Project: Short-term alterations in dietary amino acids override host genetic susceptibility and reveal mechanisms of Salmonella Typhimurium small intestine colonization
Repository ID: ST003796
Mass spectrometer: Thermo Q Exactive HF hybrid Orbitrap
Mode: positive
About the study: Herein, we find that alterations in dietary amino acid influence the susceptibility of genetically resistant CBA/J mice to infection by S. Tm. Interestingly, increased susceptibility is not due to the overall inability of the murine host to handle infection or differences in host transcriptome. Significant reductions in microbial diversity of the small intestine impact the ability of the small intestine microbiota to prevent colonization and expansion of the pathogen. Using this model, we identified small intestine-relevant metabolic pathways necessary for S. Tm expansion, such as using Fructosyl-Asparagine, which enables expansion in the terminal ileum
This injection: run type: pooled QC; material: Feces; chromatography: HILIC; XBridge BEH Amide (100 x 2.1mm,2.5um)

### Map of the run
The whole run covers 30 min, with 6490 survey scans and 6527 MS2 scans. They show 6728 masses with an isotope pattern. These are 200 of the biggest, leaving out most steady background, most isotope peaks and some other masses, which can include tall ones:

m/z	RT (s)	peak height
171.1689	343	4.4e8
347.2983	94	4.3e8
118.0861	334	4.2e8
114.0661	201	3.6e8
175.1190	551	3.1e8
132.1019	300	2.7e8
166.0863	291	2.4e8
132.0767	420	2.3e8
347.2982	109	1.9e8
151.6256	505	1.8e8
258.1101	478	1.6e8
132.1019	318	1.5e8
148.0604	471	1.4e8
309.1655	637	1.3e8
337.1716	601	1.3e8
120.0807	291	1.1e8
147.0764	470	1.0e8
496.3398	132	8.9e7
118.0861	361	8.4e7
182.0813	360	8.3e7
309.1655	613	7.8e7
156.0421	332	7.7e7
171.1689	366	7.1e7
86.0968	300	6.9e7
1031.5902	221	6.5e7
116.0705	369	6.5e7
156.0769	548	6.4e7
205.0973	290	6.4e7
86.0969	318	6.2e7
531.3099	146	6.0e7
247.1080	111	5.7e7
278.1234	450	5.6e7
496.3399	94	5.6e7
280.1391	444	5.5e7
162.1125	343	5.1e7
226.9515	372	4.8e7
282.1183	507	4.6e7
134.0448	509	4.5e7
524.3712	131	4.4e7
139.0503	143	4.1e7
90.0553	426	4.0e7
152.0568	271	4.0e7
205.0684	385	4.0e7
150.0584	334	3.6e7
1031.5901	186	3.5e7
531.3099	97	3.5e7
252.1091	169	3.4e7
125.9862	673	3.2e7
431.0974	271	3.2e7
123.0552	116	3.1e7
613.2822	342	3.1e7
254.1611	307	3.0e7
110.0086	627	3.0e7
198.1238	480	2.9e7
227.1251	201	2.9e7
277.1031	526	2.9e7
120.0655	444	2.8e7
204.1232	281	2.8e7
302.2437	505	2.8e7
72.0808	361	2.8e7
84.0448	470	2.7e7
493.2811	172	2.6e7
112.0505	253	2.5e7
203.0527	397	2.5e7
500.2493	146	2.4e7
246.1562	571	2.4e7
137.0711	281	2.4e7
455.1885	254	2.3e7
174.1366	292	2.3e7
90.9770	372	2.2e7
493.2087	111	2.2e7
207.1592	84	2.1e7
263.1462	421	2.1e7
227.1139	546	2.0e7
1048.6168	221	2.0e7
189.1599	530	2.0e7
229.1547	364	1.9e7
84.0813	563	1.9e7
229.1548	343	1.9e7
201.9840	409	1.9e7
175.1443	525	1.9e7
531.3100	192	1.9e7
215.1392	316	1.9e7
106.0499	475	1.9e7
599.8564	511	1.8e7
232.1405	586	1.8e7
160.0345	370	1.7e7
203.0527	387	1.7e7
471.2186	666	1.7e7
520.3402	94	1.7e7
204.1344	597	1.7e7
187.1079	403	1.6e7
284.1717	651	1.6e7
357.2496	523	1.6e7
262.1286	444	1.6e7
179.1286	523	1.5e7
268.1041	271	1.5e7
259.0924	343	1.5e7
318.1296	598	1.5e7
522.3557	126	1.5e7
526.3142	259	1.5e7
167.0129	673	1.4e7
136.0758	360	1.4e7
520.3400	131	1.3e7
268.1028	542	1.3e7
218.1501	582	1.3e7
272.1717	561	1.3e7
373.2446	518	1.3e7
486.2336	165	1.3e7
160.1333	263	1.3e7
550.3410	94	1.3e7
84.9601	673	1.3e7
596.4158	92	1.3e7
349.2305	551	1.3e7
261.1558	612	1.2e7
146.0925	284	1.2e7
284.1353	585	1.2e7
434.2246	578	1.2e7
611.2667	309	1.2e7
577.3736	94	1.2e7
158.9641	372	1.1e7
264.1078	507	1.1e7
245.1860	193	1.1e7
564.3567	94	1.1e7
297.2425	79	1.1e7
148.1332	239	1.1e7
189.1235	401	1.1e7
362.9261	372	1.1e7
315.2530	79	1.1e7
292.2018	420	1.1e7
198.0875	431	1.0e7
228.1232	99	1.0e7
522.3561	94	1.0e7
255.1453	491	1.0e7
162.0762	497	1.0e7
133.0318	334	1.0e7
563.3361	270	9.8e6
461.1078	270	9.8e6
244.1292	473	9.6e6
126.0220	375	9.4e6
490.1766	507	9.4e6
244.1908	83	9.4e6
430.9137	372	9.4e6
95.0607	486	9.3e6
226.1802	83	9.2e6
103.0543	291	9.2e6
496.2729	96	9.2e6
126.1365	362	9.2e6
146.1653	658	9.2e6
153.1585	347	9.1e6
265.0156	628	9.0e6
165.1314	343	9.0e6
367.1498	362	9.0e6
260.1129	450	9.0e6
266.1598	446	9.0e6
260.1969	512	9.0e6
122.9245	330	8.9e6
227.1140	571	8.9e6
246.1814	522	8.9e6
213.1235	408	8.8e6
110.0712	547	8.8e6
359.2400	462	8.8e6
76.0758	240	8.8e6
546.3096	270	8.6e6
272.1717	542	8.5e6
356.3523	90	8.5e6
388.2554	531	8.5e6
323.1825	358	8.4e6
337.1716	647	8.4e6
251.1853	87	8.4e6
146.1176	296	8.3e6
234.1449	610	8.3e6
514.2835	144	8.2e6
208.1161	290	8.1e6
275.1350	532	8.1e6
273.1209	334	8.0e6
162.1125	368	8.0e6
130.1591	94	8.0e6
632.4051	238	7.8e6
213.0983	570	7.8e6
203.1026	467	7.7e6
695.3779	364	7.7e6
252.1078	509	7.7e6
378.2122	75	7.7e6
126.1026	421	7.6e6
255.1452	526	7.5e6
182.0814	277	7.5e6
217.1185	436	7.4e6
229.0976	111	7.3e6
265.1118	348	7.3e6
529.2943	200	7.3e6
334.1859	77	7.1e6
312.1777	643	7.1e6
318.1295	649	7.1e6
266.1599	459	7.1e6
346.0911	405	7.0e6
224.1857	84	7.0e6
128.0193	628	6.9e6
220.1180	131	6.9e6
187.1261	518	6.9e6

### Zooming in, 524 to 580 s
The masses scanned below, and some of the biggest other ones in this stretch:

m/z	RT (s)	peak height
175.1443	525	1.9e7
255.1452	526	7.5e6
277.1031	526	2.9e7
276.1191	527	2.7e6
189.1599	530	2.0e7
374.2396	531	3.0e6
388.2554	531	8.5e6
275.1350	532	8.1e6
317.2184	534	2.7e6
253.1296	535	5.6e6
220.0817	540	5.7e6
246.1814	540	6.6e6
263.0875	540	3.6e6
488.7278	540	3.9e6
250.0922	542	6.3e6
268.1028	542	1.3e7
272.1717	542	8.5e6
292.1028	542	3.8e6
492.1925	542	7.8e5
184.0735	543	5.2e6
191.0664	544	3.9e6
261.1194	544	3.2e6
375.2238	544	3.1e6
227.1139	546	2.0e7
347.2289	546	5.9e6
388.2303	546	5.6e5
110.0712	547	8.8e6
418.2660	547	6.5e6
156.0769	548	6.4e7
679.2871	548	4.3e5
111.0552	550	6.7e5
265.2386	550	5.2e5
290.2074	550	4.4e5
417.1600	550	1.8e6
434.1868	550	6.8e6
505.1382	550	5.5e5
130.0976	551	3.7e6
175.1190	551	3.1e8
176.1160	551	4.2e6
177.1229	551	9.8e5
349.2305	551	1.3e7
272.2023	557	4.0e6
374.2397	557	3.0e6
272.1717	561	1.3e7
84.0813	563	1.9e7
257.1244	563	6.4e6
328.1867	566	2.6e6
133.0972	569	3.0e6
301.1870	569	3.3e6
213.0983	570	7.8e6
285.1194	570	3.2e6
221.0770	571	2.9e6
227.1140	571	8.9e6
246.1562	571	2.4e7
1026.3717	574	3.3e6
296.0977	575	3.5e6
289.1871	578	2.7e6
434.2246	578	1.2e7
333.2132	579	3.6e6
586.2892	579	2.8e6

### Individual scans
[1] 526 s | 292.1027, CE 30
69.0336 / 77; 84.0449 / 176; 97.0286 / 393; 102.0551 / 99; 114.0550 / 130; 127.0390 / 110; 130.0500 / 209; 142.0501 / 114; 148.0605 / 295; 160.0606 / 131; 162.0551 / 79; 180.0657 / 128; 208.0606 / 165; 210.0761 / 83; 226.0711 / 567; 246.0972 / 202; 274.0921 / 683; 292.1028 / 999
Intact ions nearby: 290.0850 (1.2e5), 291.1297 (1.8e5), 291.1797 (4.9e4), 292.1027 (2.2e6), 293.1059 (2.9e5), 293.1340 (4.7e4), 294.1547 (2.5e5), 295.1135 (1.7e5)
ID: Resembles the [M+H]+ spectrum of a known compound (O=CC(NC(CCC(=O)O)C(=O)O)C(O)C(O)C(O)CO, m/z 310.1133); the precursor differs by -H2O. That gives C11H18NO8+. The scaffold is a hypothesis.

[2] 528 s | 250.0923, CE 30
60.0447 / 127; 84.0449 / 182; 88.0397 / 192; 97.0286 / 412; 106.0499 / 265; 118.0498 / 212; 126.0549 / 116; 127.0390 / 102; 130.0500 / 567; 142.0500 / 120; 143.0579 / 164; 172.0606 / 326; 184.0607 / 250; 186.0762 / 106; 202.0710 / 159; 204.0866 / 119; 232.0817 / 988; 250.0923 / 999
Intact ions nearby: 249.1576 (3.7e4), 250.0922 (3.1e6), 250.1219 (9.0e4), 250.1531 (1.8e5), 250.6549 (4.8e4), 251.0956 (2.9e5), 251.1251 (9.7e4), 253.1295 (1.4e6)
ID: Composition C9H16NO7+; not identified further. (p = 1.00).
Candidates for C9H17NO8 [M+H-H2O]+, with the chance of each: N-(1-Deoxy-1-fructosyl)serine, O=C(O)C(CO)NCC1(O)OC(CO)C(O)C1O, p=0.06; O=C(O)C(CO)NCC(=O)C(O)C(O)C(O)CO, p=0.05; O=C(O)C(CO)NCC1(O)OCC(O)C(O)C1O, p=0.05; O=CC(NC(CO)C(=O)O)C(O)C(O)C(O)CO (in silico), p=0.03; other, p=0.81

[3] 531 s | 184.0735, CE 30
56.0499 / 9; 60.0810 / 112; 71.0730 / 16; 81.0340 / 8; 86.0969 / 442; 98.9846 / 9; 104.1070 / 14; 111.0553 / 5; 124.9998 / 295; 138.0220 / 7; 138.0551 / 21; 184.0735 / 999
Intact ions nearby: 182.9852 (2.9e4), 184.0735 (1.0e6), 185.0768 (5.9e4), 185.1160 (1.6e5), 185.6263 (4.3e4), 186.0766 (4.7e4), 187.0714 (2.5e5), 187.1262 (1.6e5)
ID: Composition C5H15NO4P+; not identified further. (p = 1.00)

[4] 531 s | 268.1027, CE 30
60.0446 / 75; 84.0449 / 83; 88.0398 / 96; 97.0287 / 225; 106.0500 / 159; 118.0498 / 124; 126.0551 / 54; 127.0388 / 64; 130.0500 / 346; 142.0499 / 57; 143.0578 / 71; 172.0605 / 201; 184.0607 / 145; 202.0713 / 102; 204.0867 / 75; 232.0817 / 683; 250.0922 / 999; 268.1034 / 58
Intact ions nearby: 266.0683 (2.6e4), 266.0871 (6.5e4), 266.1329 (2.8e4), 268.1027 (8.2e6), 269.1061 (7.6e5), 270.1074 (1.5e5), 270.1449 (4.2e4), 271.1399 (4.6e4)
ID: C9H18NO8+; most likely C9H17NO8 as [M+H]+. No structure assigned. (p = 1.00).
Candidates for C9H17NO8 [M+H]+, with the chance of each: N-(1-Deoxy-1-fructosyl)serine, O=C(O)C(CO)NCC1(O)OC(CO)C(O)C1O, p=0.10; other, p=0.90

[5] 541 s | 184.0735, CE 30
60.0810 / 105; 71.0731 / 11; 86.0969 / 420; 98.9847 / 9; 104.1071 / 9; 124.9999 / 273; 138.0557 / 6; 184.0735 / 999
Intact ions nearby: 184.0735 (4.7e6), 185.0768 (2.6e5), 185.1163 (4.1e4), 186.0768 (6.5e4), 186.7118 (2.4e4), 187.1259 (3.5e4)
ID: Composition C5H15NO4P+; not identified further. (p = 1.00)

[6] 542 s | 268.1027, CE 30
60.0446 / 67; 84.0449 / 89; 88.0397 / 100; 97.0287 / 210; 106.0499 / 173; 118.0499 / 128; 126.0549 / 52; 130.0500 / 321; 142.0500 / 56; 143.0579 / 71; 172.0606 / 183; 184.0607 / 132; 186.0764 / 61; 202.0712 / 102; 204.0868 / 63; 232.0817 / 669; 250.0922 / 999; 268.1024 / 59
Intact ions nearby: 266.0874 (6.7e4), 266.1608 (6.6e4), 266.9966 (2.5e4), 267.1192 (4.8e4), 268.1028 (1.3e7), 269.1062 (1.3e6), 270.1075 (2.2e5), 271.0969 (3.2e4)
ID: C9H18NO8+; most likely C9H17NO8 as [M+H]+. No structure assigned. (p = 1.00).
Candidates for C9H17NO8 [M+H]+, with the chance of each: N-(1-Deoxy-1-fructosyl)serine, O=C(O)C(CO)NCC1(O)OC(CO)C(O)C1O, p=0.10; other, p=0.90

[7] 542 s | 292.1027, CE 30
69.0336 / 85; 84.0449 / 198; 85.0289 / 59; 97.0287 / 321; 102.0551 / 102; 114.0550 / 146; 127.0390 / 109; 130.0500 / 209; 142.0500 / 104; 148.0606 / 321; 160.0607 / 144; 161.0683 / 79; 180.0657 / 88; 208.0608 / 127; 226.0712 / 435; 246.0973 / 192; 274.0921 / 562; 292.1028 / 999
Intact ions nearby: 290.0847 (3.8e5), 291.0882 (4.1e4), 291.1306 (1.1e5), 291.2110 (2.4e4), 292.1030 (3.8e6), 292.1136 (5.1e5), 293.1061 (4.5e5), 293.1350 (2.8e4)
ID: Composition C11H18NO8+; not identified further. (p = 1.00) Likely class: Carboxylic acids and derivatives.

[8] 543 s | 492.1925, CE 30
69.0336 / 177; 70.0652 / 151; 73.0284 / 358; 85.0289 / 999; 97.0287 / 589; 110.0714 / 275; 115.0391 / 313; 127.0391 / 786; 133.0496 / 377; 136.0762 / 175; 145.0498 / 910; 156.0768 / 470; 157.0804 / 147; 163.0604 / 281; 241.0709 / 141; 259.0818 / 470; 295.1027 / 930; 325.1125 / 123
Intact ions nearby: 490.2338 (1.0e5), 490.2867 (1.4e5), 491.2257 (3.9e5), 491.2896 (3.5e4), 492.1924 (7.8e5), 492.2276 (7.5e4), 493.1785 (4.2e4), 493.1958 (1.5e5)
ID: C17H34NO15+; most likely C17H30O15 as [M+NH4]+. No structure assigned. (p = 0.94). Likely class: Organooxygen compounds.
Candidates for C17H30O15 [M+NH4]+, with the chance of each: OCC1OC(O)C(OC2OC(COC3OCC(O)C(O)C3O)C(O)C(O)C2O)C(O)C1O, p=0.08; OCC1OC(OC2C(COC3OCC(O)C(O)C3O)OC(O)C(O)C2O)C(O)C(O)C1O, p=0.04; other, p=0.88

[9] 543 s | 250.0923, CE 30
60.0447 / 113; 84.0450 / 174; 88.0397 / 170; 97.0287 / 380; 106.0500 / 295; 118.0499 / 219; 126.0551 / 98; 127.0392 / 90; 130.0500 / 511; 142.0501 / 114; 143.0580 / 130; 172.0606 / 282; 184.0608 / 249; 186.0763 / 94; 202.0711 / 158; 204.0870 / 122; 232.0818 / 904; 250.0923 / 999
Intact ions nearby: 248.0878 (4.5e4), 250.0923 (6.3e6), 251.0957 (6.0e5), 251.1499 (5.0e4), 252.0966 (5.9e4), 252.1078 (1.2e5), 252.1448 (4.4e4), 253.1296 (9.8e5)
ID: Appears at about the same time as scan 4, and together they fit one molecule, C9H17NO8, as [M+H]+ there and [M+H-H2O]+ here. The ion is then C9H16NO7+.
Candidates for C9H17NO8 [M+H-H2O]+, with the chance of each: N-(1-Deoxy-1-fructosyl)serine, O=C(O)C(CO)NCC1(O)OC(CO)C(O)C1O, p=0.06; O=C(O)C(CO)NCC(=O)C(O)C(O)C(O)CO, p=0.05; O=C(O)C(CO)NCC1(O)OCC(O)C(O)C1O, p=0.05; O=CC(NC(CO)C(=O)O)C(O)C(O)C(O)CO (in silico), p=0.03; other, p=0.81

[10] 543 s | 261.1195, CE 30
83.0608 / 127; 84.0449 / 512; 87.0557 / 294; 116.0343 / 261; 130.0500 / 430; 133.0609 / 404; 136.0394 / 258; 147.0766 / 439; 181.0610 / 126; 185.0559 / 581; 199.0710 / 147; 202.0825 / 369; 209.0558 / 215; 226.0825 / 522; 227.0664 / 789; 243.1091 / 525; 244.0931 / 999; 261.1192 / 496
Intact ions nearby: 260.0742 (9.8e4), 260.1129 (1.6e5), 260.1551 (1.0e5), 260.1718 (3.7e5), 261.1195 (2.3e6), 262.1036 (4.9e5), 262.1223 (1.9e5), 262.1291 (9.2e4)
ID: C9H17N4O5+; most likely C9H16N4O5 as [M+H]+. No structure assigned. (p = 1.00). Likely class: Carboxylic acids and derivatives.
Candidates for C9H16N4O5 [M+H]+, with the chance of each: Asn-Gln, NC(=O)CCC(NC(=O)C(N)CC(N)=O)C(=O)O, p=0.12; Glutaminyl-asparagine, NC(=O)CCC(N)C(=O)NC(CC(N)=O)C(=O)O, p=0.06; other, p=0.82

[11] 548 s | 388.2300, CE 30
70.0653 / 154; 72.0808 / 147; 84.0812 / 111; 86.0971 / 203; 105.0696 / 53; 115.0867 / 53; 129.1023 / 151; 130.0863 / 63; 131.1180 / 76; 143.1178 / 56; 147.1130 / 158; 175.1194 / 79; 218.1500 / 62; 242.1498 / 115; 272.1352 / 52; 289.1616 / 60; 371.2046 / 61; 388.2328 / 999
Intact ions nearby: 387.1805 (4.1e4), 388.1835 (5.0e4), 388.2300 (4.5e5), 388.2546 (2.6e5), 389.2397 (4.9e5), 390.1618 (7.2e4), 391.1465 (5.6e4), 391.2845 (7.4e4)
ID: Neutral losses: NH3 to 371.2046. Low-mass fragments fit 147.1130 C6H15N2O2+, 129.1023 C6H13N2O+, 84.0812 C5H10N+, 72.0808 C4H10N+, 70.0653 C4H8N+. Formula: undetermined. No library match.

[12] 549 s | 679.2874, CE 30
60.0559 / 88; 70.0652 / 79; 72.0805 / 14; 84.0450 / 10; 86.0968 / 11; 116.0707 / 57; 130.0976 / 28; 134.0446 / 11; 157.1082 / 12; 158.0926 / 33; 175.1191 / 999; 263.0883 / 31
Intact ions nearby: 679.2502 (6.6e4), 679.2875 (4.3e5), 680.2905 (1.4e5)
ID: Low-mass fragments fit 116.0707 C5H10NO2+, 70.0652 C4H8N+. Formula: undetermined. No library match.

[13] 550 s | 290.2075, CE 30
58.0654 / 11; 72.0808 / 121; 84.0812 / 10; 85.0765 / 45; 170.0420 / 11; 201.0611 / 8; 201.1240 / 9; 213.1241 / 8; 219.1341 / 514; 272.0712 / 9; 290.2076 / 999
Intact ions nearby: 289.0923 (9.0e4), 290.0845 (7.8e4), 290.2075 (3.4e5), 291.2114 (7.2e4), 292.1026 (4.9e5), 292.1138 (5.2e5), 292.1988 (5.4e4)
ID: Low-mass fragments fit 85.0765 C4H9N2+, 72.0808 C4H10N+. Candidate ion formulas, none certain: C13H28N3O4+ 0.89. The first would be C13H27N3O4 as [M+H]+. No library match.

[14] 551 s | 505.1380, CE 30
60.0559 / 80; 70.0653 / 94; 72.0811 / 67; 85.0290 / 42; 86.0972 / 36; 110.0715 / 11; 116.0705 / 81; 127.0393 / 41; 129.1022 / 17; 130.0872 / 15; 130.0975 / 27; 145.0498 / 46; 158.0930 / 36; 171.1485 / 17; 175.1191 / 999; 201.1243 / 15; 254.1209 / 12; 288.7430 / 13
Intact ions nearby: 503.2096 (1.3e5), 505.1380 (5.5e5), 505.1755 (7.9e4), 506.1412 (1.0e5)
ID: Low-mass fragments fit 116.0705 C5H10NO2+, 72.0811 C4H10N+, 70.0653 C4H8N+. Formula: undetermined. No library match.

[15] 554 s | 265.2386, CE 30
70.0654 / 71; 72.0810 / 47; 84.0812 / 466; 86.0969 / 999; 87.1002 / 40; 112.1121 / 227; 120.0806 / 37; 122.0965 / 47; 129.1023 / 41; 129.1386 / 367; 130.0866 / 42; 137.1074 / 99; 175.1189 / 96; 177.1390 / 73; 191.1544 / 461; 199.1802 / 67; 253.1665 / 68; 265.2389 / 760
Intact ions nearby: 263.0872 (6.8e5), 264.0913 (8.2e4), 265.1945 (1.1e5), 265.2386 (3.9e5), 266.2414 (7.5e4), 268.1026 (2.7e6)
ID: Tentative composition C15H29N4+. A better scan would help confirm this. (p = 0.73).
Candidates for C15H28N4 [M+H]+, with the chance of each: NCCCNCCCCNCCCc1cccnc1 (in silico), p=0.11; other, p=0.89

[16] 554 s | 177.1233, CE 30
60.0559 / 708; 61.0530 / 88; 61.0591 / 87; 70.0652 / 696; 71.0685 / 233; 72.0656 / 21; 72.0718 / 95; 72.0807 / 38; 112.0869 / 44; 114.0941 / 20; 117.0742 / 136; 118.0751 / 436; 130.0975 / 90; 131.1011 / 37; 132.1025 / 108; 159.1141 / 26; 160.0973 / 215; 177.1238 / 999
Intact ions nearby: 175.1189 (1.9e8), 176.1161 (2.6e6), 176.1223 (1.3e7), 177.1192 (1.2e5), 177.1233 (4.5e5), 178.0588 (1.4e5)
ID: Neutral losses: NH3 to 160.0973, CH3NO to 132.1025. Low-mass fragments fit 160.0973 C7H14NO3+, 132.1025 C6H14NO2+, 130.0975 C5H12N3O+, 112.0869 C5H10N3+, 70.0652 C4H8N+. Formula: undetermined. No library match.

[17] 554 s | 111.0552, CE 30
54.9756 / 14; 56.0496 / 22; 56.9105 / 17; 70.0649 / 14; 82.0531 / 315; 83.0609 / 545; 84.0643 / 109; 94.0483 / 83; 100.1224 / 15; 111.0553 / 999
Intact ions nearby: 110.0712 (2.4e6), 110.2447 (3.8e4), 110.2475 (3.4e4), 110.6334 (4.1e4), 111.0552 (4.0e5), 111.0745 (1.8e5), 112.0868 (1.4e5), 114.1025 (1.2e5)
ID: Neutral losses: CO to 83.0609. [M+H]+ of C5H6N2O; best candidate, uncertain: Imidazole-4-acetaldehyde, O=CCc1c[nH]cn1. (p = 0.50). Likely class: Azoles.
Candidates for C5H6N2O [M+H]+, with the chance of each: Imidazole-4-acetaldehyde, O=CCc1c[nH]cn1, p=0.50; other, p=0.50

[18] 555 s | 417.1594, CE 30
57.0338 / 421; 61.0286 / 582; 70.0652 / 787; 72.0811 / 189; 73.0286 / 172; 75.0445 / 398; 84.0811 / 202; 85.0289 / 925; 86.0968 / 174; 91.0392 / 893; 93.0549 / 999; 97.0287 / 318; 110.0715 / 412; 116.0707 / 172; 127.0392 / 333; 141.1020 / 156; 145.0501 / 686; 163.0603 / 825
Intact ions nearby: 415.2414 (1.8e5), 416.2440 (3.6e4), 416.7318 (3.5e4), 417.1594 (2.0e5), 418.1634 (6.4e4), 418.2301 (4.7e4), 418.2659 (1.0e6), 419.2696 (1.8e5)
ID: Low-mass fragments fit 93.0549 C3H9O3+, 91.0392 C3H7O3+, 85.0289 C4H5O2+, 70.0652 C4H8N+. Candidate ion formulas, none certain: C20H25N4O4S+ 0.65. The first would be C20H24N4O4S as [M+H]+. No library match.

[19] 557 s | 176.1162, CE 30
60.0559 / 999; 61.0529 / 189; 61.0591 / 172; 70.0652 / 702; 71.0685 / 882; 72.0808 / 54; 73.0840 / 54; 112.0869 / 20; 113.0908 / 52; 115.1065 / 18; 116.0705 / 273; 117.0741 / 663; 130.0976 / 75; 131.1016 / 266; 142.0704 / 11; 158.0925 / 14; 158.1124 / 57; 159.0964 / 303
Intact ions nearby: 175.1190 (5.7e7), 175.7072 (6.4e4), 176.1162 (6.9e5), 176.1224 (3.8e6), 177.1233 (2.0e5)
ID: Low-mass fragments fit 130.0976 C5H12N3O+, 116.0705 C5H10NO2+, 72.0808 C4H10N+, 70.0652 C4H8N+. Formula: undetermined. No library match. The spectrum may be mixed.

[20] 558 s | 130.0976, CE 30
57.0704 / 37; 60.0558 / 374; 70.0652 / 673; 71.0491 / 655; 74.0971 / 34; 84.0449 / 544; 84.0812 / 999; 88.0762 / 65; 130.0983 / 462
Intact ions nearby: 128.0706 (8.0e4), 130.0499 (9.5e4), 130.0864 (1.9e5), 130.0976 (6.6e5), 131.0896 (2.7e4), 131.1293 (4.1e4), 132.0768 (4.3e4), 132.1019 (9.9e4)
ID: Composition C5H12N3O+; not identified further. Possibly formed in the source. (p = 0.99)

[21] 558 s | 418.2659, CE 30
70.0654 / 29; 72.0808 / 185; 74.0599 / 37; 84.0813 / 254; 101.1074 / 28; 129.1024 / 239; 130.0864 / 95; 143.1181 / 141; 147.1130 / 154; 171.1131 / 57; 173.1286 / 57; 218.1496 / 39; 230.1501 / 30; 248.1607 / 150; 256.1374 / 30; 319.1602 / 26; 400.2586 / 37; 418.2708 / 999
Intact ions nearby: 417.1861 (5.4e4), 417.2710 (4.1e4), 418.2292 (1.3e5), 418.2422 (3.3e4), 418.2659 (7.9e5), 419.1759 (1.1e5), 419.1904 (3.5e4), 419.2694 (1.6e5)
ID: Low-mass fragments fit 147.1130 C6H15N2O2+, 143.1181 C7H15N2O+, 129.1024 C6H13N2O+, 84.0813 C5H10N+, 72.0808 C4H10N+. Candidate ion formulas, none certain: C18H36N5O6+ 0.88. The first would be C18H35N5O6 as [M+H]+. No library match.

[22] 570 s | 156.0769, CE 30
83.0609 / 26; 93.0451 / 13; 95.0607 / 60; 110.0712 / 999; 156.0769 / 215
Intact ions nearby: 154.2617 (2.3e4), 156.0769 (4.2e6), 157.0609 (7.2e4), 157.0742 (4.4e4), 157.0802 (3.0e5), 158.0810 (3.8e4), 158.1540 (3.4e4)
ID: Composition C6H10N3O2+; not identified further. (p = 1.00) Likely class: Carboxylic acids and derivatives. Possibly formed in the source.

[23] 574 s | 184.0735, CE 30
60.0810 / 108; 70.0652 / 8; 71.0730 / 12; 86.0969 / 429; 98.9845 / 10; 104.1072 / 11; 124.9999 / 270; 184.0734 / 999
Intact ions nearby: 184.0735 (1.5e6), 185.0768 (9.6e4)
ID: Composition C5H15NO4P+; not identified further. (p = 1.00)

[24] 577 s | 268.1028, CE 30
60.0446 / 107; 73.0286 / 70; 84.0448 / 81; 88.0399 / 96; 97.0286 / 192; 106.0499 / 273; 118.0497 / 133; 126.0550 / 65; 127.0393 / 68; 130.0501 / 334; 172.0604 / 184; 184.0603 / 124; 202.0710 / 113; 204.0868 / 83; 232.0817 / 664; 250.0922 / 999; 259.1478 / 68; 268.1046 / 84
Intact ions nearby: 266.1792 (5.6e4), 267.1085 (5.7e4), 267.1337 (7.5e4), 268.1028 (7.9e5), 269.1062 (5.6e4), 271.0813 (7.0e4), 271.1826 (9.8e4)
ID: C9H18NO8+; most likely C9H17NO8 as [M+H]+. No structure assigned. (p = 0.99).
Candidates for C9H17NO8 [M+H]+, with the chance of each: N-(1-Deoxy-1-fructosyl)serine, O=C(O)C(CO)NCC1(O)OC(CO)C(O)C1O, p=0.10; other, p=0.90

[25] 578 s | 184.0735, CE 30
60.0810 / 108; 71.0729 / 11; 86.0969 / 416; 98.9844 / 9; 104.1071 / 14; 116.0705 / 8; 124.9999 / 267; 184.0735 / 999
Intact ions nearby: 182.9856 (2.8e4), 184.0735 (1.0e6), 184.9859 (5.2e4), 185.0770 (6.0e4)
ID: Composition C5H15NO4P+; not identified further. (p = 1.00)

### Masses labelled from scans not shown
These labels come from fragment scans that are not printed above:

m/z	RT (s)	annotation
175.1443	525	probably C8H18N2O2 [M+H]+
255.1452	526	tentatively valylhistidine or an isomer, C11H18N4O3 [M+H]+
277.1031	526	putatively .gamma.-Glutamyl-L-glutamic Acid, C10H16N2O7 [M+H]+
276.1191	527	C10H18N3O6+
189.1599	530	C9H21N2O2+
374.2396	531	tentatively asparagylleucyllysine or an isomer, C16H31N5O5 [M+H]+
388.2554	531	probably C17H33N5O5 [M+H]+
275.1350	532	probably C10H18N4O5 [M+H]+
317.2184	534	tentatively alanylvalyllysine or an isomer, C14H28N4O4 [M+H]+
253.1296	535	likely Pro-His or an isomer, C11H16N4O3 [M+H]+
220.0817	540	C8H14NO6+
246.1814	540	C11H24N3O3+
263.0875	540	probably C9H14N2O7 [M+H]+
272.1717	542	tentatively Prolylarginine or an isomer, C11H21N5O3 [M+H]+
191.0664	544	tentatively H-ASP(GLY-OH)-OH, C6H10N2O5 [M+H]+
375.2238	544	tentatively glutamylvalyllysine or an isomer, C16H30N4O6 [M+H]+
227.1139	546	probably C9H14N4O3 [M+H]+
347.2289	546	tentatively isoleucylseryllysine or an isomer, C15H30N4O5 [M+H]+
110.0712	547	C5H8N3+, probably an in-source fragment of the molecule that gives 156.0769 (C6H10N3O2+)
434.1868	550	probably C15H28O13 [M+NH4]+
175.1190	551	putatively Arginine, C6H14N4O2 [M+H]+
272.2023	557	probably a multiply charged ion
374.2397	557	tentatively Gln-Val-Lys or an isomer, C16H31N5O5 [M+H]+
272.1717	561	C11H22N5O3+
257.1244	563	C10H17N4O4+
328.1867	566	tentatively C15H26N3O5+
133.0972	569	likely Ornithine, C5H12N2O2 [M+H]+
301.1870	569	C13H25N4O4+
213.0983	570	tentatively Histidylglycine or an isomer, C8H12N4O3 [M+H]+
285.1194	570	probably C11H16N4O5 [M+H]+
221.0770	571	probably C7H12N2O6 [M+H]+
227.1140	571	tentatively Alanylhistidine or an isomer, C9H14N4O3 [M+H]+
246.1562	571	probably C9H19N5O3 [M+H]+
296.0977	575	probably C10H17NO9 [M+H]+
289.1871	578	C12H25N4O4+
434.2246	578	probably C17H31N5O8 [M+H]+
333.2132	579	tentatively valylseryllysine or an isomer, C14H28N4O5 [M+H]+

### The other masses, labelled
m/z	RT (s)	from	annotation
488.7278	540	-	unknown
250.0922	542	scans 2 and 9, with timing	probably [M+H-H2O]+ of the molecule that gives 268.1028 (C9H17NO8)
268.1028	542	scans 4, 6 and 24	probably C9H17NO8 [M+H]+
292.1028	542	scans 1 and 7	C11H18NO8+
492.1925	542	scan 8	probably C17H30O15 [M+NH4]+
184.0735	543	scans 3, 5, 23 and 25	C5H15NO4P+
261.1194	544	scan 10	probably C9H16N4O5 [M+H]+
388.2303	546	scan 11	unknown
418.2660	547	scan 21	unknown
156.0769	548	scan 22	C6H10N3O2+
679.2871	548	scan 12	unknown
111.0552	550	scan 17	tentatively Imidazole-4-acetaldehyde, C5H6N2O [M+H]+
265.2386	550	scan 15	tentatively C15H29N4+
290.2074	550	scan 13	unknown
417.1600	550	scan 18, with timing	probably [M+H]+ of the molecule that gives 434.1868 (C15H28O13)
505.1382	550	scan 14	unknown
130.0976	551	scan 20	C5H12N3O+
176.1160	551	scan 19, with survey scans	probably an isotope peak of 175.1190
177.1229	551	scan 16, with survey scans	probably an isotope peak of 175.1190
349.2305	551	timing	probably [2M+H]+ of the molecule that gives 175.1190 (putatively Arginine)
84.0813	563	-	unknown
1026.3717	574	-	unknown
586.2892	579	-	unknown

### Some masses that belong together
- At 542 s, 2 masses probably come from one molecule, C9H17NO8: 268.1028 [M+H]+ and 250.0922 [M+H-H2O]+.
- At 550 s, 2 masses probably come from one molecule, C15H28O13: 434.1868 [M+NH4]+ and 417.1600 [M+H]+.
- At 551 s, 2 masses probably come from one molecule, putatively Arginine (C6H14N4O2): 175.1190 [M+H]+ and 349.2305 [2M+H]+.